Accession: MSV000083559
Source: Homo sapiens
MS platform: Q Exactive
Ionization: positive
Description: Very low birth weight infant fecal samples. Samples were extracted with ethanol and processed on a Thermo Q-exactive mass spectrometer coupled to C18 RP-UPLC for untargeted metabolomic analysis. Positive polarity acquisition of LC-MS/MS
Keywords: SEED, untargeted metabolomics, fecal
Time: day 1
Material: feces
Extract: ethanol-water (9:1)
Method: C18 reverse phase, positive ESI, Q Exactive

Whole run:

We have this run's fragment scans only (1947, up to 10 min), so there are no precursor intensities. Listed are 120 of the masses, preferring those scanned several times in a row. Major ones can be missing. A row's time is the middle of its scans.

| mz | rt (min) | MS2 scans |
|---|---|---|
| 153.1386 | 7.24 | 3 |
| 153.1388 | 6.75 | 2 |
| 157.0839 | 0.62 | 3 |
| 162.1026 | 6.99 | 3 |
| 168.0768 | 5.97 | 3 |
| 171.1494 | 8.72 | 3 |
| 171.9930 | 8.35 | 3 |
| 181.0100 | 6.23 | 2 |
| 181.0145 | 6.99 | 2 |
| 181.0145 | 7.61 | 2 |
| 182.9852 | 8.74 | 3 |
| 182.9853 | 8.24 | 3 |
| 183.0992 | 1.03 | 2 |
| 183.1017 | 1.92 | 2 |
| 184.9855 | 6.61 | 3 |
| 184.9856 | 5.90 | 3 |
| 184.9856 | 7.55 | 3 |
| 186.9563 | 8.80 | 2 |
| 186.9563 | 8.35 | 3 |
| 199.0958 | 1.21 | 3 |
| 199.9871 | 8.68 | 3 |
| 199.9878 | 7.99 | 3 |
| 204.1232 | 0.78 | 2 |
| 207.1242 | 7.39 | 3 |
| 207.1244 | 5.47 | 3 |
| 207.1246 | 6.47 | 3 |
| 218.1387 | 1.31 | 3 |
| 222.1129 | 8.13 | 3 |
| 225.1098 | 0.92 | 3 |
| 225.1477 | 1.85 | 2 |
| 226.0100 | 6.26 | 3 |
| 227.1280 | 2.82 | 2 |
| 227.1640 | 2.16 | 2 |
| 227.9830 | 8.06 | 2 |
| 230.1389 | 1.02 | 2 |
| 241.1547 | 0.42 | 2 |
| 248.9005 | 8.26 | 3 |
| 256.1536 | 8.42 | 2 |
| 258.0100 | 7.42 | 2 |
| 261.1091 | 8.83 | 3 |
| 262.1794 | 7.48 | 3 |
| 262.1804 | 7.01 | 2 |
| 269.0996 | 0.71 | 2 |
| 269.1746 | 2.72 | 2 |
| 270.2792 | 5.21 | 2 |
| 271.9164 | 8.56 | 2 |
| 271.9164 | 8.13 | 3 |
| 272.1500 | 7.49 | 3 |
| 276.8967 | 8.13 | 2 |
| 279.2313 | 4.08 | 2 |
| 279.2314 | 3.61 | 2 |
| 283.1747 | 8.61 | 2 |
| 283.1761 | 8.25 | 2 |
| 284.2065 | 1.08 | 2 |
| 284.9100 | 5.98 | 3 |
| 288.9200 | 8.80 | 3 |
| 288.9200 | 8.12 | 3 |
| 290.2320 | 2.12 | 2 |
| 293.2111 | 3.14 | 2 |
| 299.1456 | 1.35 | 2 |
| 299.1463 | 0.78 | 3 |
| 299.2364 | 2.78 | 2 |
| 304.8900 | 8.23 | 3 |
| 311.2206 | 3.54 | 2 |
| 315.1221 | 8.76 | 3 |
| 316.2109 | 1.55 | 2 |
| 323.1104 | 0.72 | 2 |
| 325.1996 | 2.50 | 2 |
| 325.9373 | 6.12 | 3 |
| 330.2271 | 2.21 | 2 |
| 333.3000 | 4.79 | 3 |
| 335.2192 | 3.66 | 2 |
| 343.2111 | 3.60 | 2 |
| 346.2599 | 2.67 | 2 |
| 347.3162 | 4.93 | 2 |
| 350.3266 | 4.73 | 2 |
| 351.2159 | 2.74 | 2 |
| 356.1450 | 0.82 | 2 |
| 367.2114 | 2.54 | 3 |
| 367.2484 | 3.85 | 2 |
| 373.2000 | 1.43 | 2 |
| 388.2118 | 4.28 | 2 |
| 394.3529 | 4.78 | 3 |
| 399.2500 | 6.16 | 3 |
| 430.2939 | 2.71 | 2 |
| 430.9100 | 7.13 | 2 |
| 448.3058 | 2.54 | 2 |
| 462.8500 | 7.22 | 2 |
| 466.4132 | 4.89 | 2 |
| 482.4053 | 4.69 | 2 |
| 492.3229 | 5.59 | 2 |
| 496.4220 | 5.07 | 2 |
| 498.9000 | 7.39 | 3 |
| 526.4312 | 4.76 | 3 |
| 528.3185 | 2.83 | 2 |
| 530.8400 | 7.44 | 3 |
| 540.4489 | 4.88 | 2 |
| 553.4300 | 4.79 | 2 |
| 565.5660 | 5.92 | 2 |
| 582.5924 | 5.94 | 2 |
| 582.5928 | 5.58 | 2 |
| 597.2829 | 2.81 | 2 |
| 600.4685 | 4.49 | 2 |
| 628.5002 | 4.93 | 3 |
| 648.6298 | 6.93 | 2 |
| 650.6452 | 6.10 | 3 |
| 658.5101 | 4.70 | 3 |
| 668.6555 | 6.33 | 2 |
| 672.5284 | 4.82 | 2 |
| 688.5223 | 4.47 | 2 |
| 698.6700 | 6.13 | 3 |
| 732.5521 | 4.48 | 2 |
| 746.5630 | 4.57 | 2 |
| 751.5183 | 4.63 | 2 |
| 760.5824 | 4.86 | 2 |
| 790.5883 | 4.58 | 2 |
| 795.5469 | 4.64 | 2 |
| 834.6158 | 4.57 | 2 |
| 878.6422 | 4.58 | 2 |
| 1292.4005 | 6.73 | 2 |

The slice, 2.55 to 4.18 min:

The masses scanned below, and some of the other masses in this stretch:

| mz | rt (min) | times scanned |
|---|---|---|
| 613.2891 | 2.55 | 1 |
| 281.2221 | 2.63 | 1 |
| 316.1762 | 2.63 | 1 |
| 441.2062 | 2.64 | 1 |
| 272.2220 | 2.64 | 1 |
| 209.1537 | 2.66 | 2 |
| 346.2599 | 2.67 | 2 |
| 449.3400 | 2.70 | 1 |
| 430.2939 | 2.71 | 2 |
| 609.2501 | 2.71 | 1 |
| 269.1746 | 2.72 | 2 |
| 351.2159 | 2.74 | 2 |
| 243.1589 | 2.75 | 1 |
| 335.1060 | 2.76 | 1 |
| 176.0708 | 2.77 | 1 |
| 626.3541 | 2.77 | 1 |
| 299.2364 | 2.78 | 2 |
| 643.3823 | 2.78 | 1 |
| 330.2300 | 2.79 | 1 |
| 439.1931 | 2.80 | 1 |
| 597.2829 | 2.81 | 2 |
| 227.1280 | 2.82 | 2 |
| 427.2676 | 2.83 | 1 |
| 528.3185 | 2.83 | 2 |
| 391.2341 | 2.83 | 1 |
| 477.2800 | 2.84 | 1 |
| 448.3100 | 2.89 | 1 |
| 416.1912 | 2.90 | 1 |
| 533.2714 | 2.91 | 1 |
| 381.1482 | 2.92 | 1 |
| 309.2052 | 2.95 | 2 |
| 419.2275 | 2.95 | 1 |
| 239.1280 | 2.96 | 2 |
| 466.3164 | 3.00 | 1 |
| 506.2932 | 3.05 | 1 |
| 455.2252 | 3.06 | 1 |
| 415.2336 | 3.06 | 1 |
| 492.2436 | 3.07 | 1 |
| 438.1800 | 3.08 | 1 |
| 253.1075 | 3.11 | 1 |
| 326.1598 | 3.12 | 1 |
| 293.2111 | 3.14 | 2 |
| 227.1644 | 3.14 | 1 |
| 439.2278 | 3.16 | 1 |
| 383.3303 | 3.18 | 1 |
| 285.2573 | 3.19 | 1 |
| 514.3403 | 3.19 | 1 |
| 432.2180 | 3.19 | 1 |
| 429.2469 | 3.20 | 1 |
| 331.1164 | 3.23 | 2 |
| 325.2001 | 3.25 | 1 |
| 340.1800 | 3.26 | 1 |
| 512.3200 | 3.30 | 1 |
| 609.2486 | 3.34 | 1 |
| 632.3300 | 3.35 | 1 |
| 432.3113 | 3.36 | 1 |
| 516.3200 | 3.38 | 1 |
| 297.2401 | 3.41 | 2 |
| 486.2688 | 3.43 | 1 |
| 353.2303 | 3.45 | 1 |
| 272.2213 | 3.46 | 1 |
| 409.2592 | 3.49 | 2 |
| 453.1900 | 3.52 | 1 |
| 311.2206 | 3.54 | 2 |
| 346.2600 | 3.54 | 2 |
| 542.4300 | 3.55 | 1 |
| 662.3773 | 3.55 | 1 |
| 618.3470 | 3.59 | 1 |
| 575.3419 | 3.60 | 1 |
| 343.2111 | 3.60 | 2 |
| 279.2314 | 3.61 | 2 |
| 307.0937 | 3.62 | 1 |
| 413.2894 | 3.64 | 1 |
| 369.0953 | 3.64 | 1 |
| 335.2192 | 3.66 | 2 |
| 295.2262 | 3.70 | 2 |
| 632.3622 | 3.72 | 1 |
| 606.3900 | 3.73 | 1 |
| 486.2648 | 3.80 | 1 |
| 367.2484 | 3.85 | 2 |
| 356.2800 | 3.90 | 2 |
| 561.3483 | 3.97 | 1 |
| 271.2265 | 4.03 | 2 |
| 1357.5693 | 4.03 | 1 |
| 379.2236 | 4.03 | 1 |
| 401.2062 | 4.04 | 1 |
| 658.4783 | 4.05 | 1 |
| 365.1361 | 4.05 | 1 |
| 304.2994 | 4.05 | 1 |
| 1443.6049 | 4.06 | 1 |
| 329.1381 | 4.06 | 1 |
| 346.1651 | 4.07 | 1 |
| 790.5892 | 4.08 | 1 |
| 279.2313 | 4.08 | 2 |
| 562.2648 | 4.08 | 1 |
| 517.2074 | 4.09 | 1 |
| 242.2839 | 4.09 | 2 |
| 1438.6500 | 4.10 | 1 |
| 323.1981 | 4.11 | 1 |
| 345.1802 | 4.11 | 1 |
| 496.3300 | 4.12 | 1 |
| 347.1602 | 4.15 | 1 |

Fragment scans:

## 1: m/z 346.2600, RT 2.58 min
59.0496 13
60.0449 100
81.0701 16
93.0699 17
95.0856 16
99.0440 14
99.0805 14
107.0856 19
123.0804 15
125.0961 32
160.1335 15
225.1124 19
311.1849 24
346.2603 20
Best ion formula, uncertain: C18H36NO5+. This scan alone may not settle the call.
Peak formulas, by exact mass:
- 59.0496 C3H7O+
- 81.0701 C6H9+
- 93.0699 C7H9+
- 95.0856 C7H11+
- 99.0440 C5H7O2+
- 99.0805 C6H11O+
- 107.0856 C8H11+
- 123.0804 C8H11O+
- 125.0961 C8H13O+
- 160.1335 C8H18NO2+
- 346.2603 C18H36NO5+ (precursor)

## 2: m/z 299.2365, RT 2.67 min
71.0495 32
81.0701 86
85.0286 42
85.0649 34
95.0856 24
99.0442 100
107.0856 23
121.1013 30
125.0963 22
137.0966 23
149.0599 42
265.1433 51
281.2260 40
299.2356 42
Best ion formula, uncertain: C21H31O+.
Peak formulas, by exact mass:
- 71.0495 C4H7O+
- 81.0701 C6H9+
- 85.0649 C5H9O+
- 95.0856 C7H11+
- 107.0856 C8H11+
- 121.1013 C9H13+
- 125.0963 C8H13O+
- 137.0966 C9H13O+
- 281.2260 C21H29+ loss of H2O
- 299.2356 C21H31O+ (precursor)

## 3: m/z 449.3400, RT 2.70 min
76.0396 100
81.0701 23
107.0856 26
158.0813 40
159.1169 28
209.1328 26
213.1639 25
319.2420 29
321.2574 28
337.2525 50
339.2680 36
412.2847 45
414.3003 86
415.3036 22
By mass alone: 159.1169 C12H15+, 158.0813 C7H12NO3+, 107.0856 C8H11+, 81.0701 C6H9+, 76.0396 C2H6NO2+.

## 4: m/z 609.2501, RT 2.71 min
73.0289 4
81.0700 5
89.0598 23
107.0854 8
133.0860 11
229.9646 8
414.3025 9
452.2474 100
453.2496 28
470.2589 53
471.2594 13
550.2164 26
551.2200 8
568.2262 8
By mass alone: 133.0860 C6H13O3+, 107.0854 C8H11+, 89.0598 C4H9O2+. Commonly read as 89.0598 (polyethylene glycol unit), though other structures fit.

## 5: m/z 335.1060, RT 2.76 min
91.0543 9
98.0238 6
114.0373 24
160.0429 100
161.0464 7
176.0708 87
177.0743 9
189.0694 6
C16H18N2O4S, seen as [M+H]+. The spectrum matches Penicillin G, CC1(C)SC2C(NC(=O)Cc3ccccc3)C(=O)N2C1C(=O)O (MSI level 2).
Peak formulas, by exact mass:
- 114.0373 C5H8NS+
- 160.0429 C6H10NO2S+
- 176.0708 C10H10NO2+

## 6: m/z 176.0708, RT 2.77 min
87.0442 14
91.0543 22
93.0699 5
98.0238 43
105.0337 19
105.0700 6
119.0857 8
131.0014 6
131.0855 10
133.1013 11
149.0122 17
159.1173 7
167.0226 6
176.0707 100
The ion is C10H10NO2+. Possibly formed in the source.
Peak formulas, by exact mass:
- 87.0442 C4H7O2+ loss of C6H3N
- 91.0543 C7H7+ loss of C3H3NO2
- 93.0699 C7H9+ loss of C3HNO2
- 98.0238 C4H4NO2+ loss of C6H6
- 105.0337 C7H5O+ loss of C3H5NO
- 105.0700 C8H9+ loss of C2HNO2
- 176.0707 C10H10NO2+ (precursor)

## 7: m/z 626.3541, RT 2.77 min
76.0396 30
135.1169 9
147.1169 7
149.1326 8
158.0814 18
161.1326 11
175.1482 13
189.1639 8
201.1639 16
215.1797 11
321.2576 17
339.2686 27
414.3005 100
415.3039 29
Likely formula C32H51NO11 ([M+H]+, ion C32H52NO11+).
Ranked candidates for C32H51NO11 [M+H]+:
- Glycochenodeoxycholic acid 3-glucuronide, CC(CCC(=O)NCC(=O)O)C1CCC2C3C(O)CC4CC(OC5OC(C(=O)O)C(O)C(O)C5O)CCC4(C)C3CCC12C: 0.17
- CC(CCC(=O)NCC(=O)O)C1CCC2C3CCC4CC(OC5OC(C(=O)O)C(O)C(O)C5O)CCC4(C)C3CC(O)C12C (in silico): 0.12
- other: 0.71
Peak formulas, by exact mass:
- 76.0396 C2H6NO2+
- 135.1169 C10H15+
- 147.1169 C11H15+
- 149.1326 C11H17+
- 158.0814 C7H12NO3+
- 161.1326 C12H17+
- 175.1482 C13H19+
- 189.1639 C14H21+
- 201.1639 C15H21+
- 215.1797 C16H23+
- 321.2576 C24H33+
- 339.2686 C24H35O+
- 414.3005 C26H40NO3+

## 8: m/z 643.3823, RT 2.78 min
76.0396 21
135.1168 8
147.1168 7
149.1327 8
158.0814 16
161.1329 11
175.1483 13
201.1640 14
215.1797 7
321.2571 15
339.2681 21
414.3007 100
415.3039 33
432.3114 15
Appears at about the same time as scan 7, and the two masses fit one molecule, C32H51NO11, as [M+H]+ there and [M+NH4]+ here. So this ion is probably C32H55N2O11+.
Peak formulas, by exact mass:
- 76.0396 C2H6NO2+
- 135.1168 C10H15+
- 147.1168 C11H15+
- 149.1327 C11H17+
- 158.0814 C7H12NO3+
- 161.1329 C12H17+
- 175.1483 C13H19+
- 201.1640 C15H21+
- 215.1797 C16H23+
- 321.2571 C24H33+
- 339.2681 C24H35O+
- 414.3007 C26H40NO3+
- 432.3114 C26H42NO4+

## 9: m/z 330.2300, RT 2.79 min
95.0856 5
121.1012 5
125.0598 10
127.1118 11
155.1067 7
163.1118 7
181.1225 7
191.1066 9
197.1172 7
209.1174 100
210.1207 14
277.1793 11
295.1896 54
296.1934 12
Likely formula C17H28O5 ([M+NH4]+, ion C17H32NO5+). Much of the strong signal is not assigned to this ion.

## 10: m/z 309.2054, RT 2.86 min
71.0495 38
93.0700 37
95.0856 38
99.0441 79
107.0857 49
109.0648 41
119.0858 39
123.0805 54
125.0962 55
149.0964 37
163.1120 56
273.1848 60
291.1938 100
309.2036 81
Losses from the precursor: H2O to 291.1938, 2 H2O to 273.1848. By mass alone: 163.1120 C11H15O+, 149.0964 C10H13O+, 125.0962 C8H13O+, 123.0805 C8H11O+, 119.0858 C9H11+, 109.0648 C7H9O+, 107.0857 C8H11+, 99.0441 C5H7O2+, 95.0856 C7H11+, 93.0700 C7H9+, 71.0495 C4H7O+.

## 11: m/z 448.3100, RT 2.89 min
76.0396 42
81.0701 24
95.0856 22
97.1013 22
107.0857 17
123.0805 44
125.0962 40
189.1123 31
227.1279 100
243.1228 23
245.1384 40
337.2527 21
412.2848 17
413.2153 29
By mass alone: 125.0962 C8H13O+, 123.0805 C8H11O+, 107.0857 C8H11+, 97.1013 C7H13+, 95.0856 C7H11+, 81.0701 C6H9+, 76.0396 C2H6NO2+. Candidate ion formulas, none certain: C23H46NO5S+, score 0.29.

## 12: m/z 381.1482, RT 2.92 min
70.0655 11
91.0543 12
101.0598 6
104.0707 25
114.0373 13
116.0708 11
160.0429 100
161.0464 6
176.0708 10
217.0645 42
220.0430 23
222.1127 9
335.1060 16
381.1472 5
Tentatively CCOC(=O)C(NC(=O)Cc1ccccc1)C1NC(C(=O)O)C(C)(C)S1 (C18H24N2O5S, [M+H]+).
Ranked candidates for C18H24N2O5S [M+H]+:
- CCOC(=O)C(NC(=O)Cc1ccccc1)C1NC(C(=O)O)C(C)(C)S1: 0.65
- other: 0.35
Peak formulas, by exact mass:
- 70.0655 C4H8N+
- 91.0543 C7H7+
- 101.0598 C5H9O2+
- 104.0707 C4H10NO2+
- 114.0373 C5H8NS+
- 116.0708 C5H10NO2+
- 160.0429 C6H10NO2S+
- 176.0708 C10H10NO2+
- 220.0430 C11H10NO2S+
- 222.1127 C12H16NO3+
- 335.1060 C16H19N2O4S+ loss of C2H6O
- 381.1472 C18H25N2O5S+ (precursor)

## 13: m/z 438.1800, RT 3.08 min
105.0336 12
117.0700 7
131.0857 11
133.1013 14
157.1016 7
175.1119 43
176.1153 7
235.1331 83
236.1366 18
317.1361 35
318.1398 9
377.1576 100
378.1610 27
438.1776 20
Likely formula C20H30O9 ([M+Na]+, ion C20H30NaO9+). The selected precursor is its M+1 isotope peak.

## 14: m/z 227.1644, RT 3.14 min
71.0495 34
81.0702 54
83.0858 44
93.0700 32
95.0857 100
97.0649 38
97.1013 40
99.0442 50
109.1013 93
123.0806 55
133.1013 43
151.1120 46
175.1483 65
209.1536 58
Level 3: related to the [M+H]+ ion of Walleminone, C=C1CC(O)C(O)C(C)C(=O)CC2C1CC2(C)C, with -C2H2 (-26.0157 Da). Ion C13H23O3+, neutral C13H22O3. The scaffold is a hypothesis.
Peak formulas, by exact mass:
- 71.0495 C4H7O+
- 81.0702 C6H9+
- 83.0858 C6H11+
- 93.0700 C7H9+
- 95.0857 C7H11+
- 97.0649 C6H9O+
- 97.1013 C7H13+
- 99.0442 C5H7O2+
- 109.1013 C8H13+
- 123.0806 C8H11O+
- 133.1013 C10H13+
- 151.1120 C10H15O+ loss of C3H8O2
- 209.1536 C13H21O2+ loss of H2O

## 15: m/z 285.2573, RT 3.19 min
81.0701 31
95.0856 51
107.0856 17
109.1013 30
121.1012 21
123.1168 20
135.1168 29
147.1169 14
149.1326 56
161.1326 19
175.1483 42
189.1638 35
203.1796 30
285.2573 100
The ion is C21H33+.
Peak formulas, by exact mass:
- 81.0701 C6H9+
- 95.0856 C7H11+
- 107.0856 C8H11+
- 109.1013 C8H13+
- 121.1012 C9H13+
- 123.1168 C9H15+
- 135.1168 C10H15+
- 147.1169 C11H15+
- 149.1326 C11H17+
- 161.1326 C12H17+
- 175.1483 C13H19+
- 189.1638 C14H21+ loss of C7H12
- 203.1796 C15H23+ loss of C6H10
- 285.2573 C21H33+ (precursor)

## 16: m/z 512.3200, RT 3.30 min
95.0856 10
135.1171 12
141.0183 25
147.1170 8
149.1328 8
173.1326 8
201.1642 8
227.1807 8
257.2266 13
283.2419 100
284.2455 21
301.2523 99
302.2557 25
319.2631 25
Likely formula C27H42O8 ([M+NH4]+, ion C27H46NO8+).
Ranked candidates for C27H42O8 [M+NH4]+:
- CC(=O)C1CCC2C3CCC4CC(OC5OC(C(=O)O)C(O)C(O)C5O)CCC4(C)C3CCC12C (in silico): 0.19
- other: 0.81
Peak formulas, by exact mass:
- 95.0856 C7H11+
- 135.1171 C10H15+
- 141.0183 C6H5O4+
- 147.1170 C11H15+
- 149.1328 C11H17+
- 173.1326 C13H17+
- 201.1642 C15H21+
- 227.1807 C17H23+
- 257.2266 C19H29+
- 283.2419 C21H31+
- 301.2523 C21H33O+
- 319.2631 C21H35O2+

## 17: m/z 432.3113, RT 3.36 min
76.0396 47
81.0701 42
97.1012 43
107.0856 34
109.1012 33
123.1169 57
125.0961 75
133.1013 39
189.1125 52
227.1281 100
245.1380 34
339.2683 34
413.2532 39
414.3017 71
The ion is C26H42NO4+.
Peak formulas, by exact mass:
- 76.0396 C2H6NO2+
- 81.0701 C6H9+
- 97.1012 C7H13+
- 107.0856 C8H11+
- 109.1012 C8H13+
- 123.1169 C9H15+
- 125.0961 C8H13O+
- 133.1013 C10H13+
- 189.1125 C9H17O4+
- 227.1281 C12H19O4+
- 339.2683 C24H35O+ loss of C2H7NO3
- 414.3017 C26H40NO3+ loss of H2O

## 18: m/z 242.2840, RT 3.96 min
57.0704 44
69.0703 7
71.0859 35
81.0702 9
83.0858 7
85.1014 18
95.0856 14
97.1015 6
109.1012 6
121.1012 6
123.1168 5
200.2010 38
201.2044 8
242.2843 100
The ion is C16H36N+. This scan alone may not settle the call.
Peak formulas, by exact mass:
- 57.0704 C4H9+
- 69.0703 C5H9+
- 71.0859 C5H11+
- 83.0858 C6H11+
- 85.1014 C6H13+
- 97.1015 C7H13+
- 242.2843 C16H36N+ (precursor)

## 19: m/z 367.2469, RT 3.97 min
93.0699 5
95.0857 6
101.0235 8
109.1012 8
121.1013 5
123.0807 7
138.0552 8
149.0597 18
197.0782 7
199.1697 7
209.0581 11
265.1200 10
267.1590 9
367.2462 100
Tentatively the lipid MG 18:4;O (C21H34O5, [M+H]+). This scan alone may not settle the call.
Peak formulas, by exact mass:
- 93.0699 C7H9+
- 95.0857 C7H11+
- 101.0235 C4H5O3+
- 109.1012 C8H13+
- 121.1013 C9H13+
- 123.0807 C8H11O+
- 149.0597 C9H9O2+
- 199.1697 C12H23O2+
- 267.1590 C15H23O4+
- 367.2462 C21H35O5+ (precursor)

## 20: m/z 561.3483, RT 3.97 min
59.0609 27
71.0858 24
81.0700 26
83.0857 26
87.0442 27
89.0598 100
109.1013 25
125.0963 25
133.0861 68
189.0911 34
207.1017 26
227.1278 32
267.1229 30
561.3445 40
By mass alone: 133.0861 C6H13O3+, 125.0963 C8H13O+, 109.1013 C8H13+, 89.0598 C4H9O2+, 87.0442 C4H7O2+, 83.0857 C6H11+, 81.0700 C6H9+, 71.0858 C5H11+, 59.0609 C2H7N2+. Commonly read as 133.0861 (polyethylene glycol unit), 89.0598 (polyethylene glycol unit), though other structures fit. Candidate ion formulas, none certain: C25H53O13+, score 0.40.

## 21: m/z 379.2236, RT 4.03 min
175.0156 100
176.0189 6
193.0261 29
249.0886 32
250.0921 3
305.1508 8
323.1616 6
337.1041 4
Candidate ion formulas, none certain: C18H36O6P+, score 0.44.

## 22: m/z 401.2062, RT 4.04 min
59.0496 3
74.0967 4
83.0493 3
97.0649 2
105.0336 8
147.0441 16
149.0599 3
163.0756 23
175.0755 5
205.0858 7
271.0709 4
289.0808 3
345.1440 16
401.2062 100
Losses from the precursor: C4H8 to 345.1440. By mass alone: 97.0649 C6H9O+, 83.0493 C5H7O+, 74.0967 C4H12N+, 59.0496 C3H7O+. Candidate ion formulas, none certain: C22H29N2O5+, score 0.17.

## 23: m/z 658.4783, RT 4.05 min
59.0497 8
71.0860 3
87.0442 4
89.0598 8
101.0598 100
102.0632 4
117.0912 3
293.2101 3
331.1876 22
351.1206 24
By mass alone: 101.0598 C5H9O2+, 89.0598 C4H9O2+, 59.0497 C3H7O+. Candidate ion formulas, none certain: C38H64N3O6+, score 0.09.

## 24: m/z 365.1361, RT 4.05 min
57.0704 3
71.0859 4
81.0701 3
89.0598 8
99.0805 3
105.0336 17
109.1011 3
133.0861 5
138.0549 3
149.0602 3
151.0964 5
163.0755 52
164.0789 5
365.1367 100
[M+Na]+ of C20H22O5; a weak lead is Di(propylene glycol) dibenzoate, CC(COCC(C)OC(=O)c1ccccc1)OC(=O)c1ccccc1 or something close to it. This ion alone may not settle the call.
Peak formulas, by exact mass:
- 57.0704 C4H9+
- 71.0859 C5H11+
- 81.0701 C6H9+
- 99.0805 C6H11O+
- 105.0336 C7H5O+
- 109.1011 C8H13+
- 149.0602 C9H9O2+
- 151.0964 C6H15O4+
- 163.0755 C10H11O2+
- 365.1367 C20H22NaO5+ (precursor)

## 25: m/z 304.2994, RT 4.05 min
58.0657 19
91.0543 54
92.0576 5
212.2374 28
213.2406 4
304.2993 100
[M]+ of C21H38N; a weak lead is Benzododecinium, CCCCCCCCCCCC[N+](C)(C)Cc1ccccc1 or something close to it. Class: Benzene and substituted derivatives.
Peak formulas, by exact mass:
- 58.0657 C3H8N+
- 91.0543 C7H7+
- 212.2374 C14H30N+ loss of C7H8
- 304.2993 C21H38N+ (precursor)

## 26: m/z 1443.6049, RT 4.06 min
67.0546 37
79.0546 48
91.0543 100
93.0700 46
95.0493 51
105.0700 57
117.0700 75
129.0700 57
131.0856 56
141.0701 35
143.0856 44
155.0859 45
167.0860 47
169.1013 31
By mass alone: 169.1013 C13H13+, 155.0859 C12H11+, 143.0856 C11H11+, 141.0701 C11H9+, 131.0856 C10H11+, 129.0700 C10H9+, 117.0700 C9H9+, 105.0700 C8H9+, 95.0493 C6H7O+, 93.0700 C7H9+, 91.0543 C7H7+, 79.0546 C6H7+, 67.0546 C5H7+. Commonly read as 91.0543 (benzyl or tropylium), though other structures fit.

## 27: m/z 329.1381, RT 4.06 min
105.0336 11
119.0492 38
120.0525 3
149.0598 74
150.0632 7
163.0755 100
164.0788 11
Tentatively 2-(2-benzoyloxyethoxy)ethyl 4-methylbenzoate, Cc1ccc(C(=O)OCCOCCOC(=O)c2ccccc2)cc1 (C19H20O5, [M+H]+).
Ranked candidates for C19H20O5 [M+H]+:
- 2-(2-benzoyloxyethoxy)ethyl 4-methylbenzoate, Cc1ccc(C(=O)OCCOCCOC(=O)c2ccccc2)cc1: 0.62
- other: 0.38
Peak formulas, by exact mass:
- 105.0336 C7H5O+
- 119.0492 C8H7O+
- 149.0598 C9H9O2+
- 163.0755 C10H11O2+

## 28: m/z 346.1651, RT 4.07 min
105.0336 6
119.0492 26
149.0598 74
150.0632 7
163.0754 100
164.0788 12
Comes out with scan 27, and the two masses fit one molecule, C19H20O5, as [M+H]+ there and [M+NH4]+ here. [M+NH4]+ of C19H20O5; a weak lead is 2-(2-benzoyloxyethoxy)ethyl 4-methylbenzoate, Cc1ccc(C(=O)OCCOCCOC(=O)c2ccccc2)cc1 or something close to it.
Ranked candidates for C19H20O5 [M+NH4]+:
- 2-(2-benzoyloxyethoxy)ethyl 4-methylbenzoate, Cc1ccc(C(=O)OCCOCCOC(=O)c2ccccc2)cc1: 0.39
- Cc1cccc(C(=O)OCCOCCOC(=O)c2ccccc2)c1 (in silico): 0.04
- other: 0.57
Peak formulas, by exact mass:
- 105.0336 C7H5O+
- 119.0492 C8H7O+
- 149.0598 C9H9O2+
- 163.0754 C10H11O2+

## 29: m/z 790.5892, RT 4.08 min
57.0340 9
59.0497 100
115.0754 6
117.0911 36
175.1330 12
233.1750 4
[M+NH4]+ of C39H80O14, probably CC(O)COC(C)COC(C)COC(C)COC(C)COC(C)COC(C)COC(C)COC(C)COC(C)COC(C)COC(C)COC(C)CO. Class: Organooxygen compounds.
Ranked candidates for C39H80O14 [M+NH4]+:
- CC(O)COC(C)COC(C)COC(C)COC(C)COC(C)COC(C)COC(C)COC(C)COC(C)COC(C)COC(C)COC(C)CO: 0.77
- other: 0.23
Peak formulas, by exact mass:
- 57.0340 C3H5O+
- 59.0497 C3H7O+
- 115.0754 C6H11O2+
- 117.0911 C6H13O2+
- 175.1330 C9H19O3+
- 233.1750 C12H25O4+

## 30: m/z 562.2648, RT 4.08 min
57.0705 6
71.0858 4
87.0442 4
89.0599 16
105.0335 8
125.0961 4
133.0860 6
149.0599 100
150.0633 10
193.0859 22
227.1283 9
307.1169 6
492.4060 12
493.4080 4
Best ion formula, uncertain: C29H40NO10+.
Peak formulas, by exact mass:
- 57.0705 C4H9+
- 89.0599 C4H9O2+
- 105.0335 C7H5O+
- 125.0961 C8H13O+
- 133.0860 C6H13O3+
- 149.0599 C9H9O2+
- 193.0859 C11H13O3+
- 227.1283 C12H19O4+
- 307.1169 C16H19O6+

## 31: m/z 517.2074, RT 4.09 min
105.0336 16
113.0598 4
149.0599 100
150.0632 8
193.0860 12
Best ion formula, uncertain: C27H33O10+. Class: Benzene and substituted derivatives.
Peak formulas, by exact mass:
- 105.0336 C7H5O+
- 113.0598 C6H9O2+
- 149.0599 C9H9O2+
- 193.0860 C11H13O3+

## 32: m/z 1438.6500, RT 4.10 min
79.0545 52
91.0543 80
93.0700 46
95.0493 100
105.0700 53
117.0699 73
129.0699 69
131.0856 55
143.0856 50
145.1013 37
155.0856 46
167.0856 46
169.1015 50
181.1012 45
By mass alone: 169.1015 C13H13+, 155.0856 C12H11+, 145.1013 C11H13+, 143.0856 C11H11+, 131.0856 C10H11+, 129.0699 C10H9+, 117.0699 C9H9+, 105.0700 C8H9+, 95.0493 C6H7O+, 93.0700 C7H9+, 91.0543 C7H7+, 79.0545 C6H7+. Commonly read as 91.0543 (benzyl or tropylium), though other structures fit.

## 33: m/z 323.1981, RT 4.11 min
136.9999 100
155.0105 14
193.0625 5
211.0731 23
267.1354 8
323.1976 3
[M+H]+ of C15H31O5P, probably butyl 3-dibutoxyphosphorylpropanoate, CCCCOC(=O)CCP(=O)(OCCCC)OCCCC.
Ranked candidates for C15H31O5P [M+H]+:
- butyl 3-dibutoxyphosphorylpropanoate, CCCCOC(=O)CCP(=O)(OCCCC)OCCCC: 0.73
- other: 0.27
Peak formulas, by exact mass:
- 136.9999 C3H6O4P+
- 155.0105 C3H8O5P+
- 193.0625 C7H14O4P+
- 211.0731 C7H16O5P+
- 267.1354 C11H24O5P+ loss of C4H8
- 323.1976 C15H32O5P+ (precursor)

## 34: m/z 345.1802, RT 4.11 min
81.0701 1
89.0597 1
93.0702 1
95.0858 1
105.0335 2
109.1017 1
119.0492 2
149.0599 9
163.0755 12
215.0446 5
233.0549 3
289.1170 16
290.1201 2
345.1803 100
Comes out with scan 33, and together they fit one molecule, C15H31O5P, as [M+H]+ there and [M+Na]+ here. Tentatively butyl 3-dibutoxyphosphorylpropanoate, CCCCOC(=O)CCP(=O)(OCCCC)OCCCC (C15H31O5P, [M+Na]+). This ion alone may not settle the call.
Peak formulas, by exact mass:
- 81.0701 C6H9+
- 89.0597 C4H9O2+
- 93.0702 C7H9+
- 95.0858 C7H11+
- 105.0335 C7H5O+
- 109.1017 C8H13+
- 119.0492 C8H7O+
- 149.0599 C9H9O2+
- 163.0755 C10H11O2+
- 215.0446 C7H13NaO4P+
- 233.0549 C7H15NaO5P+
- 289.1170 C11H23NaO5P+ loss of C4H8
- 345.1803 C15H31NaO5P+ (precursor)

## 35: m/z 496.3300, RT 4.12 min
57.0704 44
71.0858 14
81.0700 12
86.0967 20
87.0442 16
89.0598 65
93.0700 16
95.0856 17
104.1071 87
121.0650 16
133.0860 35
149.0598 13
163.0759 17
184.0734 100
By mass alone: 133.0860 C6H13O3+, 121.0650 C8H9O+, 104.1071 C5H14NO+, 95.0856 C7H11+, 93.0700 C7H9+, 89.0598 C4H9O2+, 87.0442 C4H7O2+, 86.0967 C5H12N+, 81.0700 C6H9+, 71.0858 C5H11+, 57.0704 C4H9+. Commonly read as 133.0860 (polyethylene glycol unit), 104.1071 (choline), 89.0598 (polyethylene glycol unit), though other structures fit. Candidate ion formulas, none certain: C24H50NO7S+, score 0.17.

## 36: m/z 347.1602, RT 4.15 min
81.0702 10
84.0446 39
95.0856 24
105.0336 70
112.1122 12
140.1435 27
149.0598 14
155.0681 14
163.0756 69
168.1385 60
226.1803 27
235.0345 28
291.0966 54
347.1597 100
Likely formula C14H29O6P ([M+Na]+, ion C14H29NaO6P+). This scan alone may not settle the call.
Ranked candidates for C14H29O6P [M+Na]+:
- CCCCOC(=O)COP(=O)(OCCCC)OCCCC (in silico): 0.13
- other: 0.87
Peak formulas, by exact mass:
- 81.0702 C6H9+
- 95.0856 C7H11+
- 105.0336 C7H5O+
- 149.0598 C9H9O2+
- 155.0681 C6H12NaO3+
- 163.0756 C10H11O2+
- 235.0345 C6H13NaO6P+
- 291.0966 C10H21NaO6P+ loss of C4H8
- 347.1597 C14H29NaO6P+ (precursor)

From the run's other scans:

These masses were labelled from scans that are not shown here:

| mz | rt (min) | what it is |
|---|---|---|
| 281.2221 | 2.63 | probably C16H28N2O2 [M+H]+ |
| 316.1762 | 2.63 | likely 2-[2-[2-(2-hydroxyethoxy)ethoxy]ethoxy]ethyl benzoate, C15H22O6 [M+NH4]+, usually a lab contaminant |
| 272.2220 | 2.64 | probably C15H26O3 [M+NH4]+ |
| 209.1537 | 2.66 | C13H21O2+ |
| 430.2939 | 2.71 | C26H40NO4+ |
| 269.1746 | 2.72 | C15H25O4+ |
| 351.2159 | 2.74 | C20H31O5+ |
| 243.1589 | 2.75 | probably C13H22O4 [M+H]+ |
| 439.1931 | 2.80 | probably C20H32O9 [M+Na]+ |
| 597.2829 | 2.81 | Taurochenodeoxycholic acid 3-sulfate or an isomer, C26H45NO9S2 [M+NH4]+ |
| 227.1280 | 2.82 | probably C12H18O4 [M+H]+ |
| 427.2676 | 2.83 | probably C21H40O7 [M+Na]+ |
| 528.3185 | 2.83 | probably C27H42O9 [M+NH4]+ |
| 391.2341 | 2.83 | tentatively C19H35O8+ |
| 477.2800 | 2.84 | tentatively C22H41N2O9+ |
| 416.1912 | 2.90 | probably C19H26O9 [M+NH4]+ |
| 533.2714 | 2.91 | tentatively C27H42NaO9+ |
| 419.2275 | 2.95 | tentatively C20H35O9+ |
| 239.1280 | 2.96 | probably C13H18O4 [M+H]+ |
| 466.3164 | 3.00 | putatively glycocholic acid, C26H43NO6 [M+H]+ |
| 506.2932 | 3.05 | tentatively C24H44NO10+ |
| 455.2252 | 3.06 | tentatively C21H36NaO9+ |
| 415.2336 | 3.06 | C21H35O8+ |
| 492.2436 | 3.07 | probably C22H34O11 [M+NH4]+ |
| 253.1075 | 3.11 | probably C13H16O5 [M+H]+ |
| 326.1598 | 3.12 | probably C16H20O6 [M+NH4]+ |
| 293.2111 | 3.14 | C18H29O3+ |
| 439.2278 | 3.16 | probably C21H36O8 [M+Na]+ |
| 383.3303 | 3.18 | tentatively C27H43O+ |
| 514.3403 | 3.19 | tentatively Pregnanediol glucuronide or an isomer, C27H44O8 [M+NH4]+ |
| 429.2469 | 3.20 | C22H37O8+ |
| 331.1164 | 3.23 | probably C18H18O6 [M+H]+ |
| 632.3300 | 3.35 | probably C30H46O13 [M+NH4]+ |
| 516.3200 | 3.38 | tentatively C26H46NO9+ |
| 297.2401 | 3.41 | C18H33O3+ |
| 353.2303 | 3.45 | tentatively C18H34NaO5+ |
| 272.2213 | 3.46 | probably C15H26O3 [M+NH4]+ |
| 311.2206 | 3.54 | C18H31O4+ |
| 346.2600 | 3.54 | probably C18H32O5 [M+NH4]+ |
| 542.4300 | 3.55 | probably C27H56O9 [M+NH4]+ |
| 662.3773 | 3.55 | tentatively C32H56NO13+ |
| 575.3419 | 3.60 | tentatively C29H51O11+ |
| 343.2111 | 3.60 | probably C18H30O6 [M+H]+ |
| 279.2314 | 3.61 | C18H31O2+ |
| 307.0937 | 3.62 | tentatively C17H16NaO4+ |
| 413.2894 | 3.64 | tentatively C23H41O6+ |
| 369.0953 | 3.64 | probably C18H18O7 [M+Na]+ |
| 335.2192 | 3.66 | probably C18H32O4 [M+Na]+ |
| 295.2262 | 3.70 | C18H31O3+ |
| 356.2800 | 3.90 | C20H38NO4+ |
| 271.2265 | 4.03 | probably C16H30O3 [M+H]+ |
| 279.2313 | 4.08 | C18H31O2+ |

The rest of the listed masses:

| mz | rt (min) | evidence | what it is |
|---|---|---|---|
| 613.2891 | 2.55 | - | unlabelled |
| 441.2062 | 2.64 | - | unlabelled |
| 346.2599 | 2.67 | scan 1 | tentatively C18H36NO5+ |
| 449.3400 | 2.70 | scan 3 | unlabelled |
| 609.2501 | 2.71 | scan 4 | unlabelled |
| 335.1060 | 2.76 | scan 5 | putatively Penicillin G, C16H18N2O4S [M+H]+ |
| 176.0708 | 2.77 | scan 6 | C10H10NO2+ |
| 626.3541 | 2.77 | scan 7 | probably C32H51NO11 [M+H]+ |
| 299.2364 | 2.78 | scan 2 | tentatively C21H31O+ |
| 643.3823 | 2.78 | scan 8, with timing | probably [M+NH4]+ of the molecule that gives 626.3541 (C32H51NO11) |
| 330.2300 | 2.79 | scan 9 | probably C17H28O5 [M+NH4]+ (the spectrum may be mixed) |
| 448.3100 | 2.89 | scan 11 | unlabelled |
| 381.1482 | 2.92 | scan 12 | tentatively CCOC(=O)C(NC(=O)Cc1ccccc1)C1NC(C(=O)O)C(C)(C)S1, C18H24N2O5S [M+H]+ |
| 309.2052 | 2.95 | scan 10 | unlabelled |
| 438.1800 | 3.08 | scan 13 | perhaps an isotope peak of C20H30NaO9+ |
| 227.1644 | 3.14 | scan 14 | probably C13H22O3 [M+H]+ |
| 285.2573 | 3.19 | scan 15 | C21H33+ |
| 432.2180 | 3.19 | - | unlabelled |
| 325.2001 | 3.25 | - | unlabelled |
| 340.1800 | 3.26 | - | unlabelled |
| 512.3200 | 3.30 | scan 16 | probably C27H42O8 [M+NH4]+ |
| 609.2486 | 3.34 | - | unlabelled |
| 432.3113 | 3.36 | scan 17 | C26H42NO4+ |
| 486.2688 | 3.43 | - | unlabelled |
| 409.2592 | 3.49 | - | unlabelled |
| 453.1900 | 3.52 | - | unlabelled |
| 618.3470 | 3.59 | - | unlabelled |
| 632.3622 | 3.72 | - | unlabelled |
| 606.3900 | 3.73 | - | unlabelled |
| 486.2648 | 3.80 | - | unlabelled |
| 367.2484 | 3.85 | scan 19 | tentatively MG 18:4;O, C21H34O5 [M+H]+ |
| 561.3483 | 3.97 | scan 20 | unlabelled |
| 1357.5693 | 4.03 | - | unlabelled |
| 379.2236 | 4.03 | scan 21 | unlabelled |
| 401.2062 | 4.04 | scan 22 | unlabelled |
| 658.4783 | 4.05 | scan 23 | unlabelled |
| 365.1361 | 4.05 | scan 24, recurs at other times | tentatively Di(propylene glycol) dibenzoate or an isomer, C20H22O5 [M+Na]+, usually a lab contaminant (perhaps background, or a peak's tail) |
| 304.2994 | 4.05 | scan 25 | tentatively Benzododecinium or an isomer, C21H38N [M]+, usually a lab contaminant |
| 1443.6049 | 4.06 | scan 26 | unlabelled |
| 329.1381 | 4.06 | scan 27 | tentatively 2-(2-benzoyloxyethoxy)ethyl 4-methylbenzoate, C19H20O5 [M+H]+, usually a lab contaminant |
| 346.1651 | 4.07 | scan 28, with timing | probably [M+NH4]+ of the molecule that gives 329.1381 (tentatively 2-(2-benzoyloxyethoxy)ethyl 4-methylbenzoate), usually a lab contaminant |
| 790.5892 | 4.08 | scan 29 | likely CC(O)COC(C)COC(C)COC(C)COC(C)COC(C)COC(C)COC(C)COC(C)COC(C)COC(C)COC(C)COC(C)CO, C39H80O14 [M+NH4]+, usually a lab contaminant |
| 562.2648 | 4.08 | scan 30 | tentatively C29H40NO10+ |
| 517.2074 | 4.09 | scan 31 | tentatively C27H33O10+ |
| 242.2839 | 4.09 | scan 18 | probably C16H36N+ |
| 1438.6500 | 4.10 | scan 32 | unlabelled |
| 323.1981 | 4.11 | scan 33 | likely butyl 3-dibutoxyphosphorylpropanoate, C15H31O5P [M+H]+, usually a lab contaminant |
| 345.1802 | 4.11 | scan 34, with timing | probably [M+Na]+ of the molecule that gives 323.1981 (likely butyl 3-dibutoxyphosphorylpropanoate), usually a lab contaminant |
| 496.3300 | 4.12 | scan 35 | unlabelled |
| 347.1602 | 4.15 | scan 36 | probably C14H29O6P [M+Na]+ |

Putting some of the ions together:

- At 2.77 min, 2 masses probably come from one molecule, C32H51NO11: 626.3541 [M+H]+ and 643.3823 [M+NH4]+.
- At 4.06 min, 2 masses probably come from one molecule, tentatively 2-(2-benzoyloxyethoxy)ethyl 4-methylbenzoate (C19H20O5), usually a lab contaminant: 329.1381 [M+H]+ and 346.1651 [M+NH4]+.
- At 4.11 min, 2 masses probably come from one molecule, likely butyl 3-dibutoxyphosphorylpropanoate (C15H31O5P), usually a lab contaminant: 323.1981 [M+H]+ and 345.1802 [M+Na]+.